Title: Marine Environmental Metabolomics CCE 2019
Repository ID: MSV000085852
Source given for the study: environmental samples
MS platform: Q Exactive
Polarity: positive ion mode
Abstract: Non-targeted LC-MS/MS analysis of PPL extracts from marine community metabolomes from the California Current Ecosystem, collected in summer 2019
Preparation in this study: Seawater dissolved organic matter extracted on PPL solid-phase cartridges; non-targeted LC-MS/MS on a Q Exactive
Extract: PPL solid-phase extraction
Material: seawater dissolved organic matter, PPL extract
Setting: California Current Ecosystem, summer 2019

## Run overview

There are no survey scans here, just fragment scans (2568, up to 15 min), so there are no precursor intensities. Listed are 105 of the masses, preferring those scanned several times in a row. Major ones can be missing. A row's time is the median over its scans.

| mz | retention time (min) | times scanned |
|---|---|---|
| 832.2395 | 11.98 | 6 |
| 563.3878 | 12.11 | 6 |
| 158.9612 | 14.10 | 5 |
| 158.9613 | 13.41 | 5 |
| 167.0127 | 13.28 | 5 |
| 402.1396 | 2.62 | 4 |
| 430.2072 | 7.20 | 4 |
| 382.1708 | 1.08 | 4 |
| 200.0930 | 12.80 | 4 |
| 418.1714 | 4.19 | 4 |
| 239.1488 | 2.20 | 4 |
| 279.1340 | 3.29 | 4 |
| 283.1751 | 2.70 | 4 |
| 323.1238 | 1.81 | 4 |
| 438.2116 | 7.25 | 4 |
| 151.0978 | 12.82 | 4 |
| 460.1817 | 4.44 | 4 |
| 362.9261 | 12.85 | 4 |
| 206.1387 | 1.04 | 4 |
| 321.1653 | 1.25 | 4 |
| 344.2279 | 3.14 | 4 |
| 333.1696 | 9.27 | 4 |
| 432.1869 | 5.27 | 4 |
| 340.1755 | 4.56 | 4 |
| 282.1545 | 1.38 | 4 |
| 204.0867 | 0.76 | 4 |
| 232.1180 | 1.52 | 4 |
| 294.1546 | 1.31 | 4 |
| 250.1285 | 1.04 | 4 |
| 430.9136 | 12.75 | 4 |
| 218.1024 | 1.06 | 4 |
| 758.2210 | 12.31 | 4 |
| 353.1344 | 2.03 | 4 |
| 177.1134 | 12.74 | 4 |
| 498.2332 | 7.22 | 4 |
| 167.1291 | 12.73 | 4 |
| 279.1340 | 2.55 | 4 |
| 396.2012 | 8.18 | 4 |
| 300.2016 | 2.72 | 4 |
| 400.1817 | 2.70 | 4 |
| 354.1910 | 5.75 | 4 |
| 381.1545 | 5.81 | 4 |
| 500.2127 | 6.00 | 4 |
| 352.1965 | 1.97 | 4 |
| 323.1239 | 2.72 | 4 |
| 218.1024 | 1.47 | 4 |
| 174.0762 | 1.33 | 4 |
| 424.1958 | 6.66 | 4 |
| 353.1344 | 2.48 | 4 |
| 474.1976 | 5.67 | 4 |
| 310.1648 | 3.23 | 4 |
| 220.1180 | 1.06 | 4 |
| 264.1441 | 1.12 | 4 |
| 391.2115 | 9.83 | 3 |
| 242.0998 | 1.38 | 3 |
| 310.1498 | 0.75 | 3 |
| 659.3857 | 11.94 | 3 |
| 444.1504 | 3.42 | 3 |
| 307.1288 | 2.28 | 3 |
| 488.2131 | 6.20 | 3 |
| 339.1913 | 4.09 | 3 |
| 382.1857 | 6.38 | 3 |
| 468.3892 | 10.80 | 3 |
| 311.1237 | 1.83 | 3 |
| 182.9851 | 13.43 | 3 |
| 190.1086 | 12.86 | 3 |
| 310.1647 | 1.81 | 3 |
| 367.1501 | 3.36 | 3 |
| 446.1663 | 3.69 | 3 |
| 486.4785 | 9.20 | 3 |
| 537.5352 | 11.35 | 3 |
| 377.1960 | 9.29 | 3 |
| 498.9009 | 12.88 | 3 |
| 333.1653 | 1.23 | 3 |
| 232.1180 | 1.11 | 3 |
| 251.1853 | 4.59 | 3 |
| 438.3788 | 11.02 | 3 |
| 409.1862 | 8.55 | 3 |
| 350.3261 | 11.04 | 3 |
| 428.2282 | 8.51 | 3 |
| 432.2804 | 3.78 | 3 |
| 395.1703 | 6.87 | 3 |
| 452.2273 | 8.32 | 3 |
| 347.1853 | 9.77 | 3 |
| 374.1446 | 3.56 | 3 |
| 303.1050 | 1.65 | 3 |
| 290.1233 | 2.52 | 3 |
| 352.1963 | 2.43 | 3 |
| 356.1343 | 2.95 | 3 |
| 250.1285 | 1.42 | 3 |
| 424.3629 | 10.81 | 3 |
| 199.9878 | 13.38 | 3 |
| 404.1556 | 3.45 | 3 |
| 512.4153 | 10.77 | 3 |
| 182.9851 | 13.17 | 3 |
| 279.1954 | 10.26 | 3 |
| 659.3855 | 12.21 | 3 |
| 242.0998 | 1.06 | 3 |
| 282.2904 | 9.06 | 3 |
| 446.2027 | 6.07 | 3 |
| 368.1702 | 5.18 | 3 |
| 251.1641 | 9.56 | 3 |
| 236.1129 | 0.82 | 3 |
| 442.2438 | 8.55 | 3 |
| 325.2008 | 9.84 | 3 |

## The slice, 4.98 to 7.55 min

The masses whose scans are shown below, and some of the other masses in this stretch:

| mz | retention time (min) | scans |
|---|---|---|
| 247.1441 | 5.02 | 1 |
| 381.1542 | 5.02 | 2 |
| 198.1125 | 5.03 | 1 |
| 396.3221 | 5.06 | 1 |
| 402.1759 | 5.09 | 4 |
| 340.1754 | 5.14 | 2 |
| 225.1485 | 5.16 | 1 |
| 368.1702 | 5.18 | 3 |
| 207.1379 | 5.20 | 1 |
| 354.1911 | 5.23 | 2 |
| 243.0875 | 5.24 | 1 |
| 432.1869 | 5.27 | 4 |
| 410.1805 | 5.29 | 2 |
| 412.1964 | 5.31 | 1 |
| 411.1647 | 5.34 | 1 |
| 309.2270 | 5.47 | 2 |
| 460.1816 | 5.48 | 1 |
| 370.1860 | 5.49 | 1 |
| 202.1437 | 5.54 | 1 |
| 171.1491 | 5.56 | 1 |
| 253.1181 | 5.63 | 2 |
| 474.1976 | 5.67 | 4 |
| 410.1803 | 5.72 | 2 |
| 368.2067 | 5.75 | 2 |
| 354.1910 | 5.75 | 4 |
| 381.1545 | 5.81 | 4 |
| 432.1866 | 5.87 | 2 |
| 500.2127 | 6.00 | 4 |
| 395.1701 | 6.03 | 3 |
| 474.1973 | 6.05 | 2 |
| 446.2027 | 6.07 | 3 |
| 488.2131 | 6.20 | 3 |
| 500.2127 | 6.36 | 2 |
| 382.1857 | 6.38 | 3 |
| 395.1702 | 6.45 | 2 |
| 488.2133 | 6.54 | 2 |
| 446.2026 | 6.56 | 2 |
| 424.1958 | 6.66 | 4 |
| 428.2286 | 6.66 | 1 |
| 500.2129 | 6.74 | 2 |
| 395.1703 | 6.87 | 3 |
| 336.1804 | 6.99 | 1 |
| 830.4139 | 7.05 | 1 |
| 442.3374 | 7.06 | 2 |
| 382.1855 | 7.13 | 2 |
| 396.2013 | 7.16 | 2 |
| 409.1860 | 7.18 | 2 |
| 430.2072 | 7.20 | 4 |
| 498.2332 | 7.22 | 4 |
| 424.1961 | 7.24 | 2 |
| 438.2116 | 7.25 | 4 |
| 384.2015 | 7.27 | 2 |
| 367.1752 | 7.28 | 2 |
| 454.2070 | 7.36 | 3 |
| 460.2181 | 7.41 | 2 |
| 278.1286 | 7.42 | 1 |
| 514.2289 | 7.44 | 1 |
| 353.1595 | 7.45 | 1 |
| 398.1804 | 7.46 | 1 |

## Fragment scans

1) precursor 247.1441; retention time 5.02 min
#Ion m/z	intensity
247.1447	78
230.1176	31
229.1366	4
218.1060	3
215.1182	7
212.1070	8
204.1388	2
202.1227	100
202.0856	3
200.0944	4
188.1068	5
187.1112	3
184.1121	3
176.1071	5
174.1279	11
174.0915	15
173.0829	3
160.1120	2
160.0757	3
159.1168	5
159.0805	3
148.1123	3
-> The ion is C14H19N2O2+.
Peak formulas, by exact mass: 247.1447 = C14H19N2O2+ (precursor) | 230.1176 = C14H16NO2+ | 215.1182 = C13H15N2O+ | 212.1070 = C14H14NO+ | 202.1227 = C13H16NO+ | 188.1068 = C12H14NO+ | 176.1071 = C11H14NO+ | 174.1279 = C12H16N+ | 174.0915 = C11H12NO+ | 159.1168 = C12H15+

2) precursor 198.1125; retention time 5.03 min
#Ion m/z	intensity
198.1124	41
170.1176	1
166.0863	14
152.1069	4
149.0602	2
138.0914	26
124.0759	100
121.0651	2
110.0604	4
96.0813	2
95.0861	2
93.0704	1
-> C10H16NO3+; most likely C10H15NO3 as [M+H]+. No structure assigned.
Peak formulas, by exact mass: 198.1124 = C10H16NO3+ (precursor) | 166.0863 = C9H12NO2+ | 152.1069 = C9H14NO+ | 138.0914 = C8H12NO+ | 124.0759 = C7H10NO+

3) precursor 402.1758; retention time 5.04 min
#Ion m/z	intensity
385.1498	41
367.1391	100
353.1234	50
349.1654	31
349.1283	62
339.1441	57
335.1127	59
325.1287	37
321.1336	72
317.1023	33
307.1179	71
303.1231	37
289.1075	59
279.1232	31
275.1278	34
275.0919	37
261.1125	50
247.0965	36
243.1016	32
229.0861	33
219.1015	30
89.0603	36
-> C18H28NO9+; most likely C18H24O9 as [M+NH4]+. No structure assigned.
Peak formulas, by exact mass: 385.1498 = C18H25O9+ | 367.1391 = C18H23O8+ | 353.1234 = C17H21O8+ | 349.1283 = C18H21O7+ | 339.1441 = C17H23O7+ | 335.1127 = C17H19O7+ | 325.1287 = C16H21O7+ | 321.1336 = C17H21O6+ | 317.1023 = C17H17O6+ | 307.1179 = C16H19O6+ | 303.1231 = C17H19O5+ | 289.1075 = C16H17O5+ | 279.1232 = C15H19O5+ | 275.1278 = C16H19O4+ | 275.0919 = C15H15O5+ | 261.1125 = C15H17O4+ | 243.1016 = C15H15O3+ | 219.1015 = C13H15O3+ | 89.0603 = C4H9O2+

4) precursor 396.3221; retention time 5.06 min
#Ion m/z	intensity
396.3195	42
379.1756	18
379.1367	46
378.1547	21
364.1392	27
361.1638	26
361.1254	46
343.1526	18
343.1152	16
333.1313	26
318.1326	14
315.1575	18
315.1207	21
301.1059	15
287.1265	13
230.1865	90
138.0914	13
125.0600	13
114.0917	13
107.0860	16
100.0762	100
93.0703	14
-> By mass alone: 138.0914 C8H12NO+, 125.0600 C7H9O2+, 114.0917 C6H12NO+, 107.0860 C8H11+, 100.0762 C5H10NO+, 93.0703 C7H9+.

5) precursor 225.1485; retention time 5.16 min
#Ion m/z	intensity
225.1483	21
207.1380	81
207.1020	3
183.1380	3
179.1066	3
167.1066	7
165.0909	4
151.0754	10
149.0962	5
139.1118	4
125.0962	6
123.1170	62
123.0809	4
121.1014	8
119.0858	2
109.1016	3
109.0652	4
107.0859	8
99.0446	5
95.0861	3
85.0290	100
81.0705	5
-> C13H21O3+; most likely C13H20O3 as [M+H]+. No structure assigned.
Peak formulas, by exact mass: 225.1483 = C13H21O3+ (precursor) | 207.1380 = C13H19O2+ | 167.1066 = C10H15O2+ | 151.0754 = C9H11O2+ | 149.0962 = C10H13O+ | 125.0962 = C8H13O+ | 123.1170 = C9H15+ | 121.1014 = C9H13+ | 107.0859 = C8H11+ | 99.0446 = C5H7O2+ | 85.0290 = C4H5O2+ | 81.0705 = C6H9+

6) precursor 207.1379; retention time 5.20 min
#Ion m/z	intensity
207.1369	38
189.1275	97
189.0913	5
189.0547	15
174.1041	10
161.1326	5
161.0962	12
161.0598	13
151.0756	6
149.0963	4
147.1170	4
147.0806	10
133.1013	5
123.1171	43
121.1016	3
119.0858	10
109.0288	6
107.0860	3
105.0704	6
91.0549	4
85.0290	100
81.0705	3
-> Elutes with scan 5, and together they fit one molecule, C13H20O3, as [M+H]+ there and [M+H-H2O]+ here. That would make the ion C13H19O2+.
Peak formulas, by exact mass: 207.1369 = C13H19O2+ (precursor) | 189.1275 = C13H17O+ | 174.1041 = C12H14O+• | 161.1326 = C12H17+ | 161.0962 = C11H13O+ | 151.0756 = C9H11O2+ | 147.1170 = C11H15+ | 147.0806 = C10H11O+ | 133.1013 = C10H13+ | 123.1171 = C9H15+ | 119.0858 = C9H11+ | 109.0288 = C6H5O2+ | 105.0704 = C8H9+ | 85.0290 = C4H5O2+

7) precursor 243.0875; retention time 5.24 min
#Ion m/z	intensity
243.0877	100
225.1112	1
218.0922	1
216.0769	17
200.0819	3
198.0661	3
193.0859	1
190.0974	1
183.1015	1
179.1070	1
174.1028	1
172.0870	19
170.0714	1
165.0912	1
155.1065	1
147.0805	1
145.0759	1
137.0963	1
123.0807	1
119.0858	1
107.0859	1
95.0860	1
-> Level 2: lumichrome | C12H10N4O2 | [M+H]+ | Cc1cc2nc3[nH]c(=O)[nH]c(=O)c3nc2cc1C.
Peak formulas, by exact mass: 243.0877 = C12H11N4O2+ (precursor) | 216.0769 = C11H10N3O2+ | 200.0819 = C11H10N3O+ | 198.0661 = C11H8N3O+ | 172.0870 = C10H10N3+

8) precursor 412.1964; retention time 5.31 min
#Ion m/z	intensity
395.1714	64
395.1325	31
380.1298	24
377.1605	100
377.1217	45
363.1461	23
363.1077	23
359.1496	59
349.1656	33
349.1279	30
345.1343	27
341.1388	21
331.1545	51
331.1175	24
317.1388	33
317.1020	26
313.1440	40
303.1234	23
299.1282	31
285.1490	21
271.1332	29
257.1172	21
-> C20H30NO8+; most likely C20H26O8 as [M+NH4]+. No structure assigned.
Peak formulas, by exact mass: 395.1714 = C20H27O8+ | 377.1605 = C20H25O7+ | 363.1461 = C19H23O7+ | 359.1496 = C20H23O6+ | 349.1656 = C19H25O6+ | 345.1343 = C19H21O6+ | 341.1388 = C20H21O5+ | 331.1545 = C19H23O5+ | 331.1175 = C18H19O6+ | 317.1388 = C18H21O5+ | 317.1020 = C17H17O6+ | 313.1440 = C19H21O4+ | 303.1234 = C17H19O5+ | 299.1282 = C18H19O4+ | 285.1490 = C18H21O3+ | 271.1332 = C17H19O3+

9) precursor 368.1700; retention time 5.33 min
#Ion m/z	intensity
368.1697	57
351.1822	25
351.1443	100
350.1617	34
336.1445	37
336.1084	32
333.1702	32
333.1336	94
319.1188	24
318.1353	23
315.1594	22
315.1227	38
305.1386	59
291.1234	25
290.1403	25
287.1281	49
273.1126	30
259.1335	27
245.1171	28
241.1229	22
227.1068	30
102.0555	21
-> The ion is C18H26NO7+.
Peak formulas, by exact mass: 368.1697 = C18H26NO7+ (precursor) | 351.1443 = C18H23O7+ | 350.1617 = C18H24NO6+ | 336.1445 = C17H22NO6+ | 333.1336 = C18H21O6+ | 319.1188 = C17H19O6+ | 318.1353 = C17H20NO5+ | 315.1227 = C18H19O5+ | 305.1386 = C17H21O5+ | 291.1234 = C16H19O5+ | 290.1403 = C16H20NO4+ | 287.1281 = C17H19O4+ | 273.1126 = C16H17O4+ | 259.1335 = C16H19O3+ | 245.1171 = C15H17O3+ | 241.1229 = C16H17O2+ | 227.1068 = C15H15O2+

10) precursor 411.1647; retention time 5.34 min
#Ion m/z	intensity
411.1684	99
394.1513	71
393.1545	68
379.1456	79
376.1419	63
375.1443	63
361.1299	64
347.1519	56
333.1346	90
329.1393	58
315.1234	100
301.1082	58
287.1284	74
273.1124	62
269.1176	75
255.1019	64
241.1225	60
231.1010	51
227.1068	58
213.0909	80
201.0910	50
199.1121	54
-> C20H27O9+; most likely C20H26O9 as [M+H]+. No structure assigned.
Peak formulas, by exact mass: 411.1684 = C20H27O9+ (precursor) | 393.1545 = C20H25O8+ | 375.1443 = C20H23O7+ | 361.1299 = C19H21O7+ | 333.1346 = C18H21O6+ | 329.1393 = C19H21O5+ | 315.1234 = C18H19O5+ | 301.1082 = C17H17O5+ | 287.1284 = C17H19O4+ | 273.1124 = C16H17O4+ | 269.1176 = C17H17O3+ | 241.1225 = C16H17O2+ | 227.1068 = C15H15O2+ | 213.0909 = C14H13O2+ | 201.0910 = C13H13O2+ | 199.1121 = C14H15O+

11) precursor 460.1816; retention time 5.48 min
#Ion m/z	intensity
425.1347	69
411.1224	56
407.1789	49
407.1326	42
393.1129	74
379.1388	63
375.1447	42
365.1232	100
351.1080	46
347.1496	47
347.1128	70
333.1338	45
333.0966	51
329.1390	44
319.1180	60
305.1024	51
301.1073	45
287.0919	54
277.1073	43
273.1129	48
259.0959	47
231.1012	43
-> The ion is C20H30NO11+.
Peak formulas, by exact mass: 407.1789 = C17H29NO10+• | 379.1388 = C19H23O8+ | 365.1232 = C18H21O8+ | 351.1080 = C17H19O8+ | 347.1496 = C19H23O6+ | 347.1128 = C18H19O7+ | 333.1338 = C18H21O6+ | 329.1390 = C19H21O5+ | 319.1180 = C17H19O6+ | 301.1073 = C17H17O5+ | 277.1073 = C15H17O5+

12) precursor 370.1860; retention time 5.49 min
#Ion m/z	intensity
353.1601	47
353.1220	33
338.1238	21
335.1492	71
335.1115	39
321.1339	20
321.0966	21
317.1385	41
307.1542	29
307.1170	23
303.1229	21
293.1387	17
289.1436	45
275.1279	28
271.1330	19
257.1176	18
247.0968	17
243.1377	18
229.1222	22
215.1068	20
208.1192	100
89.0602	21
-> The ion is C18H28NO7+.
Peak formulas, by exact mass: 353.1601 = C18H25O7+ | 335.1492 = C18H23O6+ | 321.1339 = C17H21O6+ | 317.1385 = C18H21O5+ | 307.1542 = C17H23O5+ | 303.1229 = C17H19O5+ | 293.1387 = C16H21O5+ | 289.1436 = C17H21O4+ | 275.1279 = C16H19O4+ | 271.1330 = C17H19O3+ | 257.1176 = C16H17O3+ | 229.1222 = C15H17O2+ | 208.1192 = C8H18NO5+ | 89.0602 = C4H9O2+

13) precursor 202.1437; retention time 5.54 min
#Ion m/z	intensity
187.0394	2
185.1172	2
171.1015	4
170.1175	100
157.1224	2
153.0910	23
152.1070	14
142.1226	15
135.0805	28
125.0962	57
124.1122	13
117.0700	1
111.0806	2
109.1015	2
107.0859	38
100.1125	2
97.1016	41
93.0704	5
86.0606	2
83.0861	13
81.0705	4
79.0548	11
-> C10H20NO3+; most likely C10H19NO3 as [M+H]+. No structure assigned. Class: Fatty Acyls.
Peak formulas, by exact mass: 170.1175 = C9H16NO2+ | 153.0910 = C9H13O2+ | 152.1070 = C9H14NO+ | 142.1226 = C8H16NO+ | 135.0805 = C9H11O+ | 125.0962 = C8H13O+ | 124.1122 = C8H14N+ | 107.0859 = C8H11+ | 97.1016 = C7H13+ | 93.0704 = C7H9+ | 83.0861 = C6H11+ | 81.0705 = C6H9+ | 79.0548 = C6H7+
Chance of each structure for C10H19NO3 [M+H]+: methyl 9-amino-9-oxononanoate, COC(=O)CCCCCCCC(N)=O, p=0.42 | 10-amino-10-oxodecanoic acid, NC(=O)CCCCCCCCC(=O)O, p=0.03 | 8-amino-3,6-dimethyl-8-oxooctanoic acid, CC(CCC(C)CC(=O)O)CC(N)=O, p=0.03 | none of these, p=0.52

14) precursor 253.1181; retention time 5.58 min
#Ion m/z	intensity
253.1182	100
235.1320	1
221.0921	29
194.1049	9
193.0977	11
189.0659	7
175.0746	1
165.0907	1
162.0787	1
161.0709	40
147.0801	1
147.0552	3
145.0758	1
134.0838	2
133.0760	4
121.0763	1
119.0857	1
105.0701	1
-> C12H17N2O4+; most likely C12H16N2O4 as [M+H]+. No structure assigned.
Peak formulas, by exact mass: 253.1182 = C12H17N2O4+ (precursor) | 221.0921 = C11H13N2O3+ | 194.1049 = C10H14N2O2+• | 193.0977 = C10H13N2O2+ | 189.0659 = C10H9N2O2+ | 161.0709 = C9H9N2O+ | 147.0552 = C8H7N2O+ | 133.0760 = C8H9N2+
Chance of each structure for C12H16N2O4 [M+H]+: methyl 3-[5-(3-methoxy-3-oxopropyl)pyrazin-2-yl]propanoate, COC(=O)CCc1cnc(CCC(=O)OC)cn1, p=0.11 | none of these, p=0.89

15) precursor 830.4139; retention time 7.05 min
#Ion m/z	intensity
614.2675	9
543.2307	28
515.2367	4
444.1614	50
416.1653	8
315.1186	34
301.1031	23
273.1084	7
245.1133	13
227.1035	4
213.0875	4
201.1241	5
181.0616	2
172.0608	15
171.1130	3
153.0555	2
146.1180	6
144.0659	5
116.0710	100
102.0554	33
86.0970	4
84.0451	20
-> By mass alone: 146.1180 C7H16NO2+, 144.0659 C6H10NO3+, 116.0710 C5H10NO2+, 102.0554 C4H8NO2+, 84.0451 C4H6NO+. Often a marker: 84.0451 (glutamate or glutamine fragment); isomers are possible.

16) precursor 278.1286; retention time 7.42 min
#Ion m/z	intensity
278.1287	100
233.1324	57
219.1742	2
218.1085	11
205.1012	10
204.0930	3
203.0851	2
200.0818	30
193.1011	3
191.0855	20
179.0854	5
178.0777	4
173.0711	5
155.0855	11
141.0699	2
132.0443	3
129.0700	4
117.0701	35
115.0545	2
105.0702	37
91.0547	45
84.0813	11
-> Tentative composition C17H16N3O+. This spectrum alone may not be enough to confirm it.
Peak formulas, by exact mass: 278.1287 = C17H16N3O+ (precursor) | 205.1012 = C16H13+ | 200.0818 = C11H10N3O+ | 193.1011 = C15H13+ | 191.0855 = C15H11+ | 179.0854 = C14H11+ | 173.0711 = C10H9N2O+ | 155.0855 = C12H11+ | 132.0443 = C8H6NO+ | 129.0700 = C10H9+ | 117.0701 = C9H9+ | 105.0702 = C8H9+ | 91.0547 = C7H7+ | 84.0813 = C5H10N+
Chance of each structure for C17H15N3O [M+H]+: Coelenteramine, Nc1ncc(-c2ccc(O)cc2)nc1Cc1ccccc1, p=0.47 | none of these, p=0.53

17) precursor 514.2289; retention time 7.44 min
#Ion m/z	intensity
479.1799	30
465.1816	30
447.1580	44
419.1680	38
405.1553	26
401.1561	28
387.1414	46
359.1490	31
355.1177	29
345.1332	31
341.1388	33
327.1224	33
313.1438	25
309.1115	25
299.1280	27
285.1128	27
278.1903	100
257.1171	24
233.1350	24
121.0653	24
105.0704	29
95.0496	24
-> The ion is C24H36NO11+. This scan alone may not settle the call.

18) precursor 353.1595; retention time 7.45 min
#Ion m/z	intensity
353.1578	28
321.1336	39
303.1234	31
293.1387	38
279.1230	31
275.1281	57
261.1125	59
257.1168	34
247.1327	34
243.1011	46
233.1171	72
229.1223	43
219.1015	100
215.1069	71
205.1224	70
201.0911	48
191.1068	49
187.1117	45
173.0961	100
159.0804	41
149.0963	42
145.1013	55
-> C18H25O7+; most likely C18H24O7 as [M+H]+. No structure assigned.
Peak formulas, by exact mass: 353.1578 = C18H25O7+ (precursor) | 321.1336 = C17H21O6+ | 303.1234 = C17H19O5+ | 293.1387 = C16H21O5+ | 279.1230 = C15H19O5+ | 275.1281 = C16H19O4+ | 261.1125 = C15H17O4+ | 247.1327 = C15H19O3+ | 233.1171 = C14H17O3+ | 229.1223 = C15H17O2+ | 219.1015 = C13H15O3+ | 215.1069 = C14H15O2+ | 205.1224 = C13H17O2+ | 201.0911 = C13H13O2+ | 191.1068 = C12H15O2+ | 187.1117 = C13H15O+ | 173.0961 = C12H13O+ | 159.0804 = C11H11O+ | 149.0963 = C10H13O+ | 145.1013 = C11H13+

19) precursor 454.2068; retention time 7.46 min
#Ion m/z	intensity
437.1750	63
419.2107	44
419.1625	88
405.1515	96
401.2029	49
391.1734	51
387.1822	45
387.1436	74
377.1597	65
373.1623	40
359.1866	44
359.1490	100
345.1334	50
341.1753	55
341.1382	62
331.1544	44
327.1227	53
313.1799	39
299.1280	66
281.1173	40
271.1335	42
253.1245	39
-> C22H32NO9+; most likely C22H28O9 as [M+NH4]+. No structure assigned.

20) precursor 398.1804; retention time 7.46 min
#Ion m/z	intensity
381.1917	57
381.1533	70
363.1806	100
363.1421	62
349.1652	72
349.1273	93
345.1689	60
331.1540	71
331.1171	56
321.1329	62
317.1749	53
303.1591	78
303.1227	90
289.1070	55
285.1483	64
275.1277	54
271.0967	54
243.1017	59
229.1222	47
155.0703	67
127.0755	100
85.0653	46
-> The ion is C19H28NO8+.

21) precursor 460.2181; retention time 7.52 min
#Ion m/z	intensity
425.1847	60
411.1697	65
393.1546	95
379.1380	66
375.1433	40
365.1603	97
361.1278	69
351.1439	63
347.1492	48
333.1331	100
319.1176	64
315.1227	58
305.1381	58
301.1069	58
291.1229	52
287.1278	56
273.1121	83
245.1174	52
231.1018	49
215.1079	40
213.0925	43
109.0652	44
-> C21H34NO10+; most likely C21H30O10 as [M+NH4]+. No structure assigned.

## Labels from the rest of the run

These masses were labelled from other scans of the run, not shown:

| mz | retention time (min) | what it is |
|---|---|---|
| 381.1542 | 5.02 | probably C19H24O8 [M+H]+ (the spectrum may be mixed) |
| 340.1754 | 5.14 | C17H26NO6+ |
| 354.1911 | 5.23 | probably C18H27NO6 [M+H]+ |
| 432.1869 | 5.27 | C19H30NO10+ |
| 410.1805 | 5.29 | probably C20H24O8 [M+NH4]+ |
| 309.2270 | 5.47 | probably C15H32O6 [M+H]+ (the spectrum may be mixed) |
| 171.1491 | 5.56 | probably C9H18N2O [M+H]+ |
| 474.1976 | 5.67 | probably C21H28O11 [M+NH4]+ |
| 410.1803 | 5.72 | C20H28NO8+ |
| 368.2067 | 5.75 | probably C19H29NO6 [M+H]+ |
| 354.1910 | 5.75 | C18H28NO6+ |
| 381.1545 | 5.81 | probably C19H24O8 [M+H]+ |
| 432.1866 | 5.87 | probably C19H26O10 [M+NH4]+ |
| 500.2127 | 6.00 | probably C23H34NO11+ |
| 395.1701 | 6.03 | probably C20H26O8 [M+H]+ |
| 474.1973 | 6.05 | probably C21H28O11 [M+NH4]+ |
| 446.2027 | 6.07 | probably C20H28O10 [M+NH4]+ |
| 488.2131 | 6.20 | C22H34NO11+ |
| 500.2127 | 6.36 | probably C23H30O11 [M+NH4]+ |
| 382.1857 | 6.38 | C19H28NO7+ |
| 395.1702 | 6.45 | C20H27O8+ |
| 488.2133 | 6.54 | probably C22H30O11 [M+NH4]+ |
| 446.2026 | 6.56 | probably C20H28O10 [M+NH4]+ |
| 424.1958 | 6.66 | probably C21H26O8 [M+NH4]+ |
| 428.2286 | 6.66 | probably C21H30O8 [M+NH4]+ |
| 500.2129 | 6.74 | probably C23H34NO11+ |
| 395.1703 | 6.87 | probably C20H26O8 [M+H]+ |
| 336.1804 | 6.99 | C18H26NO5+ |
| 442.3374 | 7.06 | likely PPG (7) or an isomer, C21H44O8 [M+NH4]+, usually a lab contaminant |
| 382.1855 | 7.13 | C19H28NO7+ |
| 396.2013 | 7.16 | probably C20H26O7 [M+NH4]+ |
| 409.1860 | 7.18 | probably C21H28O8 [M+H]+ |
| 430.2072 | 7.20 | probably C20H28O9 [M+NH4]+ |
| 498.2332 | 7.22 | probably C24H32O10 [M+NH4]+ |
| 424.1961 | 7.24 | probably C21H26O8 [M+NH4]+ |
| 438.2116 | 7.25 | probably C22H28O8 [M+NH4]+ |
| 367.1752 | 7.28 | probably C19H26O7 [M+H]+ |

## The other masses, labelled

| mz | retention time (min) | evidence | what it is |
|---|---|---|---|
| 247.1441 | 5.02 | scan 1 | C14H19N2O2+ |
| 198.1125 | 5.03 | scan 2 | probably C10H15NO3 [M+H]+ |
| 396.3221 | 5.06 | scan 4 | unknown |
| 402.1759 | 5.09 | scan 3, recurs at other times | probably C18H24O9 [M+NH4]+ (perhaps background, or a peak's tail) |
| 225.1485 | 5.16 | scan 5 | probably C13H20O3 [M+H]+ |
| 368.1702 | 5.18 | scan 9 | C18H26NO7+ |
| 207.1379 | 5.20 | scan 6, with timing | probably [M+H-H2O]+ of the molecule that gives 225.1485 (C13H20O3) |
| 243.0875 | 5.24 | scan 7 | putatively lumichrome, C12H10N4O2 [M+H]+ |
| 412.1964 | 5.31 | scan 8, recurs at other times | probably C20H26O8 [M+NH4]+ (perhaps background, or a peak's tail) |
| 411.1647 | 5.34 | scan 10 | probably C20H26O9 [M+H]+ |
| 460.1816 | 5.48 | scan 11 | C20H30NO11+ |
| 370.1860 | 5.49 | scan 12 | C18H28NO7+ |
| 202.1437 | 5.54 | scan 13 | probably C10H19NO3 [M+H]+ |
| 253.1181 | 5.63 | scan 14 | probably C12H16N2O4 [M+H]+ |
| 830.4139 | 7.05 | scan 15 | unknown |
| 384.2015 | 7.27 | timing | probably [M+NH4]+ of the molecule that gives 367.1752 (C19H26O7) |
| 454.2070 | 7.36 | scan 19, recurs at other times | probably C22H28O9 [M+NH4]+ (perhaps background, or a peak's tail) |
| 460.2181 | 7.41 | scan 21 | probably C21H30O10 [M+NH4]+ |
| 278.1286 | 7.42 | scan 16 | tentatively C17H16N3O+ |
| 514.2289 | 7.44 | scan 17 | probably C24H36NO11+ |
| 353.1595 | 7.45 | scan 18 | probably C18H24O7 [M+H]+ |
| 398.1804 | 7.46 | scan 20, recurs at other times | probably C19H28NO8+ (perhaps background, or a peak's tail) |

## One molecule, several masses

- At 5.16 min, 2 masses probably come from one molecule, C13H20O3: 225.1485 [M+H]+ and 207.1379 [M+H-H2O]+.
- At 7.28 min, 2 masses probably come from one molecule, C19H26O7: 367.1752 [M+H]+ and 384.2015 [M+NH4]+.